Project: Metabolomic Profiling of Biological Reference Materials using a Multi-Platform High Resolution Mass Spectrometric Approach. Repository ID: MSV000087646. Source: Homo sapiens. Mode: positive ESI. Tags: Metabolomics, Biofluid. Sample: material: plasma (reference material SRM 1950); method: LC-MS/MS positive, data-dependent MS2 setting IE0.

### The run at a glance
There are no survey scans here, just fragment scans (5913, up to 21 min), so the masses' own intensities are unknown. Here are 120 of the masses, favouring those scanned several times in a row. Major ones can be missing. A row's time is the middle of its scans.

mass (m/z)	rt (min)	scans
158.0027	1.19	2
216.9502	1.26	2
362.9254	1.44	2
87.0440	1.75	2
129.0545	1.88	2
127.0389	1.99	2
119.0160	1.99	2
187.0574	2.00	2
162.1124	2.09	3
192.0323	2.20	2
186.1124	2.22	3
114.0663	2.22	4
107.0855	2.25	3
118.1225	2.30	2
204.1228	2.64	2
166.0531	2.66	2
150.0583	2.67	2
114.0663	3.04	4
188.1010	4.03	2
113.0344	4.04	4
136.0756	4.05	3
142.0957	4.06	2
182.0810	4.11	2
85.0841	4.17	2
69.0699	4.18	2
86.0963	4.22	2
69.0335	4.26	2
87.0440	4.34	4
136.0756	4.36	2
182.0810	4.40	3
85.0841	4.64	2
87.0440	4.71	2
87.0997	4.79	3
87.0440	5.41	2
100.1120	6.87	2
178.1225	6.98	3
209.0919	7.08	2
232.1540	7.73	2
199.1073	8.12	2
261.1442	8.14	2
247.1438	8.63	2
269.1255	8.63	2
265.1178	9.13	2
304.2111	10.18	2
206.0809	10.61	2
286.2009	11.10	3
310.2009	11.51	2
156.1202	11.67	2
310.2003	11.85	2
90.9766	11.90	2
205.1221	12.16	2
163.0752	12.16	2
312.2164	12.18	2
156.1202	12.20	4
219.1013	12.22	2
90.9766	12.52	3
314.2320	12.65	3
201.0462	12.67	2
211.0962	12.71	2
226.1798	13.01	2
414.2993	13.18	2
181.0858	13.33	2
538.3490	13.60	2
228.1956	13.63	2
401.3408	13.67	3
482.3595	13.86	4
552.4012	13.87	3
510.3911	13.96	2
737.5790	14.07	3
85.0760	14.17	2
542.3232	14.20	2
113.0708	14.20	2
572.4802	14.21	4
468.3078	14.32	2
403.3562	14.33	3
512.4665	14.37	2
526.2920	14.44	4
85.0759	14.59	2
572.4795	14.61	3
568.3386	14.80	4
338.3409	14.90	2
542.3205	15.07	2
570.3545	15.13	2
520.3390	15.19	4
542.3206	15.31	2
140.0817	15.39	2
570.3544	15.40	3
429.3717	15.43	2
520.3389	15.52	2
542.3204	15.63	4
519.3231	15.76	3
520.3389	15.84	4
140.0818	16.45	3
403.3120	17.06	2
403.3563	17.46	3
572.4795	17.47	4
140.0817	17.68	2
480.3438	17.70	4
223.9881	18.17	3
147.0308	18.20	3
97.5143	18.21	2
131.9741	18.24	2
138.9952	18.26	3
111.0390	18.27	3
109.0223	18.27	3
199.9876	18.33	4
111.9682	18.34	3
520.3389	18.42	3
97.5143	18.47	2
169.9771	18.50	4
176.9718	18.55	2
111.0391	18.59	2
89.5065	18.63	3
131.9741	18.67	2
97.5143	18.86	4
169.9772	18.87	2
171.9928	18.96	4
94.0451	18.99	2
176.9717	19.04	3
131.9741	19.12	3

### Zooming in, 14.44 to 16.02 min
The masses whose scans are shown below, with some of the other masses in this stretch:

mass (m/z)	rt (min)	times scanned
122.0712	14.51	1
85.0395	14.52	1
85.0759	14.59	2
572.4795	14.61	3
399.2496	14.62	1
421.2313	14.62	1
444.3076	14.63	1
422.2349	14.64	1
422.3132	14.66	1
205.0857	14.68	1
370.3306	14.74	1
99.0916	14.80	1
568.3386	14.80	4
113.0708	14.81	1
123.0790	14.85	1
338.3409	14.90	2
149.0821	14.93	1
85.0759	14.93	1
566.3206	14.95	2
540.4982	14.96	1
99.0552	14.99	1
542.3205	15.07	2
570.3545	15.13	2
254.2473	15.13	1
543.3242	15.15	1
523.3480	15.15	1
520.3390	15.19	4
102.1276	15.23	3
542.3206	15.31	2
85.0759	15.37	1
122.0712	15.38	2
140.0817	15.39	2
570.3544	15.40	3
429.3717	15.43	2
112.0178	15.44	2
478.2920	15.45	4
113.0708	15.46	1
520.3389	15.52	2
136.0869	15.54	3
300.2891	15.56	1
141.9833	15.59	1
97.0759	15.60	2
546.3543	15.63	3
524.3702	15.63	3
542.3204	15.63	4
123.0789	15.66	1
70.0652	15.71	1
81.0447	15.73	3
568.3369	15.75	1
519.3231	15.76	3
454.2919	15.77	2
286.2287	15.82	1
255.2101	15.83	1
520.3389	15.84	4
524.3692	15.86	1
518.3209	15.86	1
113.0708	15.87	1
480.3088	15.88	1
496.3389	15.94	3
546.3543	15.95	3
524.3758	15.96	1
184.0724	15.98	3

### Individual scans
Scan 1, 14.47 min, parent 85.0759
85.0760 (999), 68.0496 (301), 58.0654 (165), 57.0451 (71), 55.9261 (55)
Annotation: Fragment formulas: 68.0496 C4H6N+, 58.0654 C3H8N+, 57.0451 C2H5N2+. Composition C4H9N2+; not identified further.
Structure candidates for C4H8N2 [M+H]+, most likely first: 4-aminobutanenitrile, N#CCCCN (0.22); 3,4-dihydro-2H-pyrrol-5-amine, NC1=NCCC1 (0.04); something else (0.74)

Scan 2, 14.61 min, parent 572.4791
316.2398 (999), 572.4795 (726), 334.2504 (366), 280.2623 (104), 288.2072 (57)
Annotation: Tentative formulas, best first: C33H67NO4P+ 0.27.

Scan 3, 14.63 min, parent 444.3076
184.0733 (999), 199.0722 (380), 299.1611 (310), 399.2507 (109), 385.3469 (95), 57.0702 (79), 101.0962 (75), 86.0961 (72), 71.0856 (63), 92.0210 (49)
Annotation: Neutral losses: C2H7N to 399.2507. By mass alone: 101.0962 C6H13O+, 86.0961 C5H12N+, 71.0856 C5H11+, 57.0702 C4H9+.

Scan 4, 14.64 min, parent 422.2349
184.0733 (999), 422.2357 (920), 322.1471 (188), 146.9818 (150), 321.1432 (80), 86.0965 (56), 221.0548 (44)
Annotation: Tentative formulas, best first: C23H36NO4S+ 0.22. By mass alone: 86.0965 C5H12N+.

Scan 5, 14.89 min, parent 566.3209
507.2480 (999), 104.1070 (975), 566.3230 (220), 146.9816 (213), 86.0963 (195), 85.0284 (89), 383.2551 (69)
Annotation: Peaks explained: 507.2480 C25H41NaO7P+, 146.9816 C2H5NaO4P+, 104.1070 C5H14NO+. Probably LPC 20:4, C28H50NO7P, as [M+Na]+.

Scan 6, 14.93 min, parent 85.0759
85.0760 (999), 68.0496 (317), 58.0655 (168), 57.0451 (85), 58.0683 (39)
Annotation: Fragment formulas: 68.0496 C4H6N+, 58.0655 C3H8N+, 57.0451 C2H5N2+. Composition C4H9N2+; not identified further.
Structure candidates for C4H8N2 [M+H]+, most likely first: 4-aminobutanenitrile, N#CCCCN (0.22); 3,4-dihydro-2H-pyrrol-5-amine, NC1=NCCC1 (0.04); something else (0.74)

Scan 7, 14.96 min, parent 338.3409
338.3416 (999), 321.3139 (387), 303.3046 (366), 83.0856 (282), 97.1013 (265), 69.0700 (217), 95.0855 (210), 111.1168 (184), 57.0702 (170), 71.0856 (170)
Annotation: Peaks explained: 303.3046 C22H39+, 111.1168 C8H15+, 97.1013 C7H13+, 95.0855 C7H11+, 83.0856 C6H11+, 69.0700 C5H9+. Composition C22H44NO+; not identified further. Likely class: Fatty Acyls.

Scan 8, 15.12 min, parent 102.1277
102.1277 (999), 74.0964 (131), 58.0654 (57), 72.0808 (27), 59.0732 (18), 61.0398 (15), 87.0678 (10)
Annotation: Assigned product ions: 74.0964 C4H12N+, 72.0808 C4H10N+, 58.0654 C3H8N+. [M+H]+ of C6H15N, probably Triethylamine, CCN(CC)CC. Likely class: Organonitrogen compounds.
Structure candidates for C6H15N [M+H]+, most likely first: Triethylamine, CCN(CC)CC (0.78); something else (0.22)

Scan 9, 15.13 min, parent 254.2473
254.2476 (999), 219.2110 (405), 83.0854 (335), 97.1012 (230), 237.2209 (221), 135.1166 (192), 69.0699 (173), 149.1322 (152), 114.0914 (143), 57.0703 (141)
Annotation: Assigned product ions: 219.2110 C16H27+, 83.0854 C6H11+. C16H32NO+; most likely C16H31NO as [M+H]+. No structure assigned. Likely class: Fatty Acyls.

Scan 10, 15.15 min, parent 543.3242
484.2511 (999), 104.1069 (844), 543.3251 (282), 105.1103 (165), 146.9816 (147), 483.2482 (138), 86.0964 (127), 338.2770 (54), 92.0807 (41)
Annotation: Composition C26H50NNaO7P+; not identified further. Likely class: Glycerophospholipids. The selected precursor is its M+1 isotope peak.

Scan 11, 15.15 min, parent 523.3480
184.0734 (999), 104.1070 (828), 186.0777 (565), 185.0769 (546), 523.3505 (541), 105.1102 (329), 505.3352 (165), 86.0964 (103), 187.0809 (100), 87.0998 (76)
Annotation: By mass alone: 104.1070 C5H14NO+, 86.0964 C5H12N+.

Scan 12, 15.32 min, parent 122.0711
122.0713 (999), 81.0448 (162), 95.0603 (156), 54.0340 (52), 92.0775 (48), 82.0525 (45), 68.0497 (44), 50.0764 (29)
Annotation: Assigned ions: 95.0603 C5H7N2+, 81.0448 C4H5N2+. Composition C6H8N3+; not identified further.

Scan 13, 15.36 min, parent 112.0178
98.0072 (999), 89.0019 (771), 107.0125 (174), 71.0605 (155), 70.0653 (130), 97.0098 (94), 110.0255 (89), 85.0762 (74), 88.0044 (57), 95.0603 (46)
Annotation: No confident match or formula.

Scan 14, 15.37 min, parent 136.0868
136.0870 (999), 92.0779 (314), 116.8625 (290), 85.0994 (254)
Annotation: Best ion formula, uncertain: C7H10N3+.

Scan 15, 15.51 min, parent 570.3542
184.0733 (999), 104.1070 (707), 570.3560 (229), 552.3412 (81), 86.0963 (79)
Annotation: Assigned product ions: 184.0733 C5H15NO4P+, 104.1070 C5H14NO+, 86.0963 C5H12N+. [M+H]+ of LPC 22:5, C30H52NO7P (rule-based lipid annotation).

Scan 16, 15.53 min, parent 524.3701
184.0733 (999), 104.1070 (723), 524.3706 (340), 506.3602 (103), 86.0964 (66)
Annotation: Fragments: 184.0733 C5H15NO4P+, 104.1070 C5H14NO+. Lipid: LPC 18:0 (C26H54NO7P, [M+H]+).

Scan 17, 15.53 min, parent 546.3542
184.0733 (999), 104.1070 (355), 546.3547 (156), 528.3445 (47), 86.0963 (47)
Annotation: Composition C26H54NNaO7P+; not identified further. Likely class: Glycerophospholipids. Another ion of the same compound would help confirm this.

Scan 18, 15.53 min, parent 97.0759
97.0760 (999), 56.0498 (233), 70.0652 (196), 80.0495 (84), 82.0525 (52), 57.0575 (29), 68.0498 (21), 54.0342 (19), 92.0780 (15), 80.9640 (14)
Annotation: Composition C5H9N2+; not identified further.

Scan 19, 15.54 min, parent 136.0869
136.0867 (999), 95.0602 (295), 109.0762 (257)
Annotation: Peaks explained: 109.0762 C6H9N2+, 95.0602 C5H7N2+. Composition C7H10N3+; not identified further.

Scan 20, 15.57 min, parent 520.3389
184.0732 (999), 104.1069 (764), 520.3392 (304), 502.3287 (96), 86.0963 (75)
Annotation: Assigned ions: 502.3287 C26H49NO6P+, 184.0732 C5H15NO4P+, 104.1069 C5H14NO+, 86.0963 C5H12N+. Fragments are those of a lysophosphatidylcholine. Mass fits LPC 18:2, C26H50NO7P, as [M+H]+. The chain is known only by its carbons and double bonds.

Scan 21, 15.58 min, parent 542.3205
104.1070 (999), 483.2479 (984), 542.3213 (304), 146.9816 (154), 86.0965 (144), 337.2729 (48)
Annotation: Fragments: 483.2479 C23H41NaO7P+, 146.9816 C2H5NaO4P+, 104.1070 C5H14NO+. C26H50NNaO7P+; most likely C26H50NO7P as [M+Na]+. No structure assigned. Likely class: Glycerophospholipids.

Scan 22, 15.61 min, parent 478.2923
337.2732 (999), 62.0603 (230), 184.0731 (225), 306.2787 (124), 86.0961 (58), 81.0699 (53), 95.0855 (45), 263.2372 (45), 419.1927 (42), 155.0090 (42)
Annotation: Assigned product ions: 337.2732 C21H37O3+, 306.2787 C20H36NO+, 184.0731 C5H15NO4P+, 86.0961 C5H12N+, 81.0699 C6H9+, 62.0603 C2H8NO+. Composition C23H45NO7P+; not identified further. Likely class: Glycerophospholipids.

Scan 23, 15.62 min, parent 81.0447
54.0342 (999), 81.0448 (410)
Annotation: C4H5N2+; most likely C4H4N2 as [M+H]+. No structure assigned.
Structure candidates, most likely first: Pyrimidine, c1cncnc1 as [M+H]+ (0.34); 1H-imidazol-5-ylmethanol, OCc1cnc[nH]1 as [M+H-H2O]+ (0.07); Pyrazine, c1cnccn1 as [M+H]+ (0.03); something else (0.56)

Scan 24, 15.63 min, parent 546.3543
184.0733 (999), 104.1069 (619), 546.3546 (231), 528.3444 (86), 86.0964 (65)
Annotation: Composition C26H54NNaO7P+; not identified further. Likely class: Glycerophospholipids. Another ion of the same compound would help confirm this.

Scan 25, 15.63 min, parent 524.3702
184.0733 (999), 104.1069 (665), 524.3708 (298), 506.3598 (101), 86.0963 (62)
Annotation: lysophosphatidylcholine; LPC 18:0; C26H54NO7P; [M+H]+.

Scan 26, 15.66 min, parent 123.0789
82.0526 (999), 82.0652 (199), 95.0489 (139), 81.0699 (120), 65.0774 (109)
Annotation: Neutral losses: C2H4 to 95.0489. By mass alone: 95.0489 C6H7O+, 82.0652 C5H8N+, 81.0699 C6H9+.

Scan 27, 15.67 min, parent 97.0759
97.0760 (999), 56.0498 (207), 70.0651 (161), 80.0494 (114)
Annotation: Fragment formulas: 80.0494 C5H6N+, 70.0651 C4H8N+, 56.0498 C3H6N+. Composition C5H9N2+; not identified further.

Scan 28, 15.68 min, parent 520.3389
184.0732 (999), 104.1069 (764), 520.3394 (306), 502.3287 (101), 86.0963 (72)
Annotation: Lipid: LPC 18:2 (C26H50NO7P, [M+H]+). Double-bond position and branching are not determined.

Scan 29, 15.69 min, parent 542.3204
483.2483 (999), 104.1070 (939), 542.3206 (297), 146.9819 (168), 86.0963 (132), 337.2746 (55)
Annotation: Fragments: 483.2483 C23H41NaO7P+, 146.9819 C2H5NaO4P+, 104.1070 C5H14NO+. C26H50NNaO7P+; most likely C26H50NO7P as [M+Na]+. No structure assigned.

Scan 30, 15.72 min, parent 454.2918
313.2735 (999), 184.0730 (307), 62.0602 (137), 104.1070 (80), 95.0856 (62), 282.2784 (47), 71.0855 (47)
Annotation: Assigned ions: 313.2735 C19H37O3+, 184.0730 C5H15NO4P+. Composition C21H45NO7P+; not identified further.

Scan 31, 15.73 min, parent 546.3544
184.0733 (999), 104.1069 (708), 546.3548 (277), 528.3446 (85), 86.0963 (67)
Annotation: Composition C26H54NNaO7P+; not identified further. Likely class: Glycerophospholipids. Another ion of the same compound would help confirm this.

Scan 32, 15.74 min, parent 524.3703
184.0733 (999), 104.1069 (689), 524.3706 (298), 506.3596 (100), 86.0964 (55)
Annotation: Assigned product ions: 184.0733 C5H15NO4P+, 104.1069 C5H14NO+. LPC 18:0, C26H54NO7P, [M+H]+; lysophosphatidylcholine by its class-specific fragments.

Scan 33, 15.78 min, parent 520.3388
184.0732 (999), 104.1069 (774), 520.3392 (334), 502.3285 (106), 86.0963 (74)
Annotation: Fragment formulas: 502.3285 C26H49NO6P+, 184.0732 C5H15NO4P+, 104.1069 C5H14NO+, 86.0963 C5H12N+. Fragments are those of a lysophosphatidylcholine. Mass fits LPC 18:2, C26H50NO7P, as [M+H]+.

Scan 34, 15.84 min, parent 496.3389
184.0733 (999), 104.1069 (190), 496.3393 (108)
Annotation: Peaks explained: 184.0733 C5H15NO4P+, 104.1069 C5H14NO+. Fragments are those of a lysophosphatidylcholine. Mass fits LPC 16:0, C24H50NO7P, as [M+H]+.

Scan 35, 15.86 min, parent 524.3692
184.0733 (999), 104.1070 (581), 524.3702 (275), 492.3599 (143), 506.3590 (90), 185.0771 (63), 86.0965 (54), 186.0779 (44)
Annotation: Fragments: 506.3590 C26H53NO6P+, 184.0733 C5H15NO4P+, 104.1070 C5H14NO+. Fragments are those of a lysophosphatidylcholine. Mass fits LPC 18:0, C26H54NO7P, as [M+H]+. The spectrum gives chain length, not branching or attachment site.

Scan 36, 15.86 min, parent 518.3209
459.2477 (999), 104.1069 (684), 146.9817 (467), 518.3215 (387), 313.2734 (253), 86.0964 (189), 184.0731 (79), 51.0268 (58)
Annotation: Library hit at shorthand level: LPC 16:0 | C24H50NO7P | [M+Na]+. Class: lysophosphatidylcholine.

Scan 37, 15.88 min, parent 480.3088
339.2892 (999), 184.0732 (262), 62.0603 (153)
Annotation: Peaks explained: 339.2892 C21H39O3+, 184.0732 C5H15NO4P+. Composition C23H47NO7P+; not identified further. Likely class: Glycerophospholipids.

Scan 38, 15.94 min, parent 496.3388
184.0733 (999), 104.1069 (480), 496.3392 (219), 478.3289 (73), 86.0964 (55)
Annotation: Assigned ions: 478.3289 C24H49NO6P+, 184.0733 C5H15NO4P+, 104.1069 C5H14NO+, 86.0964 C5H12N+. lysophosphatidylcholine; LPC 16:0; C24H50NO7P; [M+H]+.

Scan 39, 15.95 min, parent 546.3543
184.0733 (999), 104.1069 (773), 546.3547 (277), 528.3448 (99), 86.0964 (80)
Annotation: Fragments: 528.3448 C28H51NO6P+, 184.0733 C5H15NO4P+, 104.1069 C5H14NO+, 86.0964 C5H12N+. LPC 20:3, C28H52NO7P, [M+H]+; lysophosphatidylcholine by its class-specific fragments.

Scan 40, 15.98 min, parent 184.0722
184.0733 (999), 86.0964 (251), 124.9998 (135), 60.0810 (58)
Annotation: Assigned ions: 124.9998 C2H6O4P+, 86.0964 C5H12N+, 60.0810 C3H10N+. Phosphocholine, C[N+](C)(C)CCOP(=O)([O-])O; C5H15NO4P, [M]+. No standard was run.
Structure candidates for C5H14NO4P [M]+, most likely first: Phosphocholine, C[N+](C)(C)CCOP(=O)([O-])O (0.96); something else (0.04)

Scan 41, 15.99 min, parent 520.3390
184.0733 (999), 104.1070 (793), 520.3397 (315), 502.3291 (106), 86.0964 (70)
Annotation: Fragment formulas: 502.3291 C26H49NO6P+, 184.0733 C5H15NO4P+, 104.1070 C5H14NO+. lysophosphatidylcholine; LPC 18:2; C26H50NO7P; [M+H]+.

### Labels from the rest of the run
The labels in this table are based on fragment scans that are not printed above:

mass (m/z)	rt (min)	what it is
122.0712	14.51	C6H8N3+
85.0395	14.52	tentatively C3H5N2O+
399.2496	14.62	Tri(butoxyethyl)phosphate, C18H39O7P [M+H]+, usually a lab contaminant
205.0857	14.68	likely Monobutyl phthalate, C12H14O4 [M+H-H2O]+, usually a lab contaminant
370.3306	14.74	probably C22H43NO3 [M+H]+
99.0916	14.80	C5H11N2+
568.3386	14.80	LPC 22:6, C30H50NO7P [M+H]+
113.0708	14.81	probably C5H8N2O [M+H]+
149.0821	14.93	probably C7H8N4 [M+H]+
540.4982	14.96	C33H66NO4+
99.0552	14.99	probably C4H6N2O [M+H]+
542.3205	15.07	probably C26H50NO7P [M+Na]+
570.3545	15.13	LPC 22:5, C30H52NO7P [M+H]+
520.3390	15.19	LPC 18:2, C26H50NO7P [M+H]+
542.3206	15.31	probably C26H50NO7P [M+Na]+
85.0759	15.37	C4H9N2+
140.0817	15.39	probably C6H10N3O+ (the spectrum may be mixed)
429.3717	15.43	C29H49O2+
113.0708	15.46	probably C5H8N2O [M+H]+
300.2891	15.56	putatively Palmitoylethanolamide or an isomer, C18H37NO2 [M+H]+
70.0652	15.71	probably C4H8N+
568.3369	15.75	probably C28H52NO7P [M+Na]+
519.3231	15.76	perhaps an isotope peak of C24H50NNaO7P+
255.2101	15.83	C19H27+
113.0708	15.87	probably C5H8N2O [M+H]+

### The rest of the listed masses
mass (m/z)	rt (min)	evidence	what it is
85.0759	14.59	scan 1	C4H9N2+
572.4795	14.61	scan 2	no label
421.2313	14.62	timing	probably [M+Na]+ of the molecule that gives 399.2496 (Tri(butoxyethyl)phosphate), usually a lab contaminant
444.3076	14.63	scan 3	no label
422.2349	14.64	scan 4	no label
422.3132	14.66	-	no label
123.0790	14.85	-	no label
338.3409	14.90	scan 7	C22H44NO+
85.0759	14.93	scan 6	C4H9N2+
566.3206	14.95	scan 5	likely LPC 20:4, C28H50NO7P [M+Na]+
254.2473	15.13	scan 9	probably C16H31NO [M+H]+
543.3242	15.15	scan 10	perhaps an isotope peak of C26H50NNaO7P+
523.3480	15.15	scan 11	no label
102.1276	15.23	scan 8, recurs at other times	likely Triethylamine, C6H15N [M+H]+, usually a lab contaminant (perhaps background, or a peak's tail)
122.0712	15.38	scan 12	C6H8N3+
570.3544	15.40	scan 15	LPC 22:5, C30H52NO7P [M+H]+
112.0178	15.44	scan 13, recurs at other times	no label (perhaps background, or a peak's tail)
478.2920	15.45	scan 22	C23H45NO7P+
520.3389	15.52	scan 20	LPC 18:2, C26H50NO7P [M+H]+
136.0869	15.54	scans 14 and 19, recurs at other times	tentatively C7H10N3+ (perhaps background, or a peak's tail)
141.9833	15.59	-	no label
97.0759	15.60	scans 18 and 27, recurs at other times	C5H9N2+ (perhaps background, or a peak's tail)
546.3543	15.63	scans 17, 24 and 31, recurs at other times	probably C26H54NNaO7P+ (perhaps background, or a peak's tail)
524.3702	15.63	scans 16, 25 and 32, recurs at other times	LPC 18:0, C26H54NO7P [M+H]+ (perhaps background, or a peak's tail)
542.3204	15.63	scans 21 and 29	probably C26H50NO7P [M+Na]+
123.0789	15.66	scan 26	no label
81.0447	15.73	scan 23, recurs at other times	probably C4H4N2 [M+H]+ (perhaps background, or a peak's tail)
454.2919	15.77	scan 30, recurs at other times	C21H45NO7P+ (perhaps background, or a peak's tail)
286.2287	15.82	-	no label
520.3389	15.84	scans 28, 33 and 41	LPC 18:2, C26H50NO7P [M+H]+
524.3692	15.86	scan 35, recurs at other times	LPC 18:0, C26H54NO7P [M+H]+ (perhaps background, or a peak's tail)
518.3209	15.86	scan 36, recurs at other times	putatively LPC 16:0, C24H50NO7P [M+Na]+ (perhaps background, or a peak's tail)
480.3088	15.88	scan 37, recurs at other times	C23H47NO7P+ (perhaps background, or a peak's tail)
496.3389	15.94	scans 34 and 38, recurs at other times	LPC 16:0, C24H50NO7P [M+H]+ (perhaps background, or a peak's tail)
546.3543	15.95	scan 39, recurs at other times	LPC 20:3, C28H52NO7P [M+H]+ (perhaps background, or a peak's tail)
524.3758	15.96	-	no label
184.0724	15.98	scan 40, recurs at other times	Phosphocholine, C5H15NO4P [M]+ (perhaps background, or a peak's tail)

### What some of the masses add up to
- At 14.62 min, 2 masses probably come from one molecule, Tri(butoxyethyl)phosphate (C18H39O7P), usually a lab contaminant: 399.2496 [M+H]+ and 421.2313 [M+Na]+.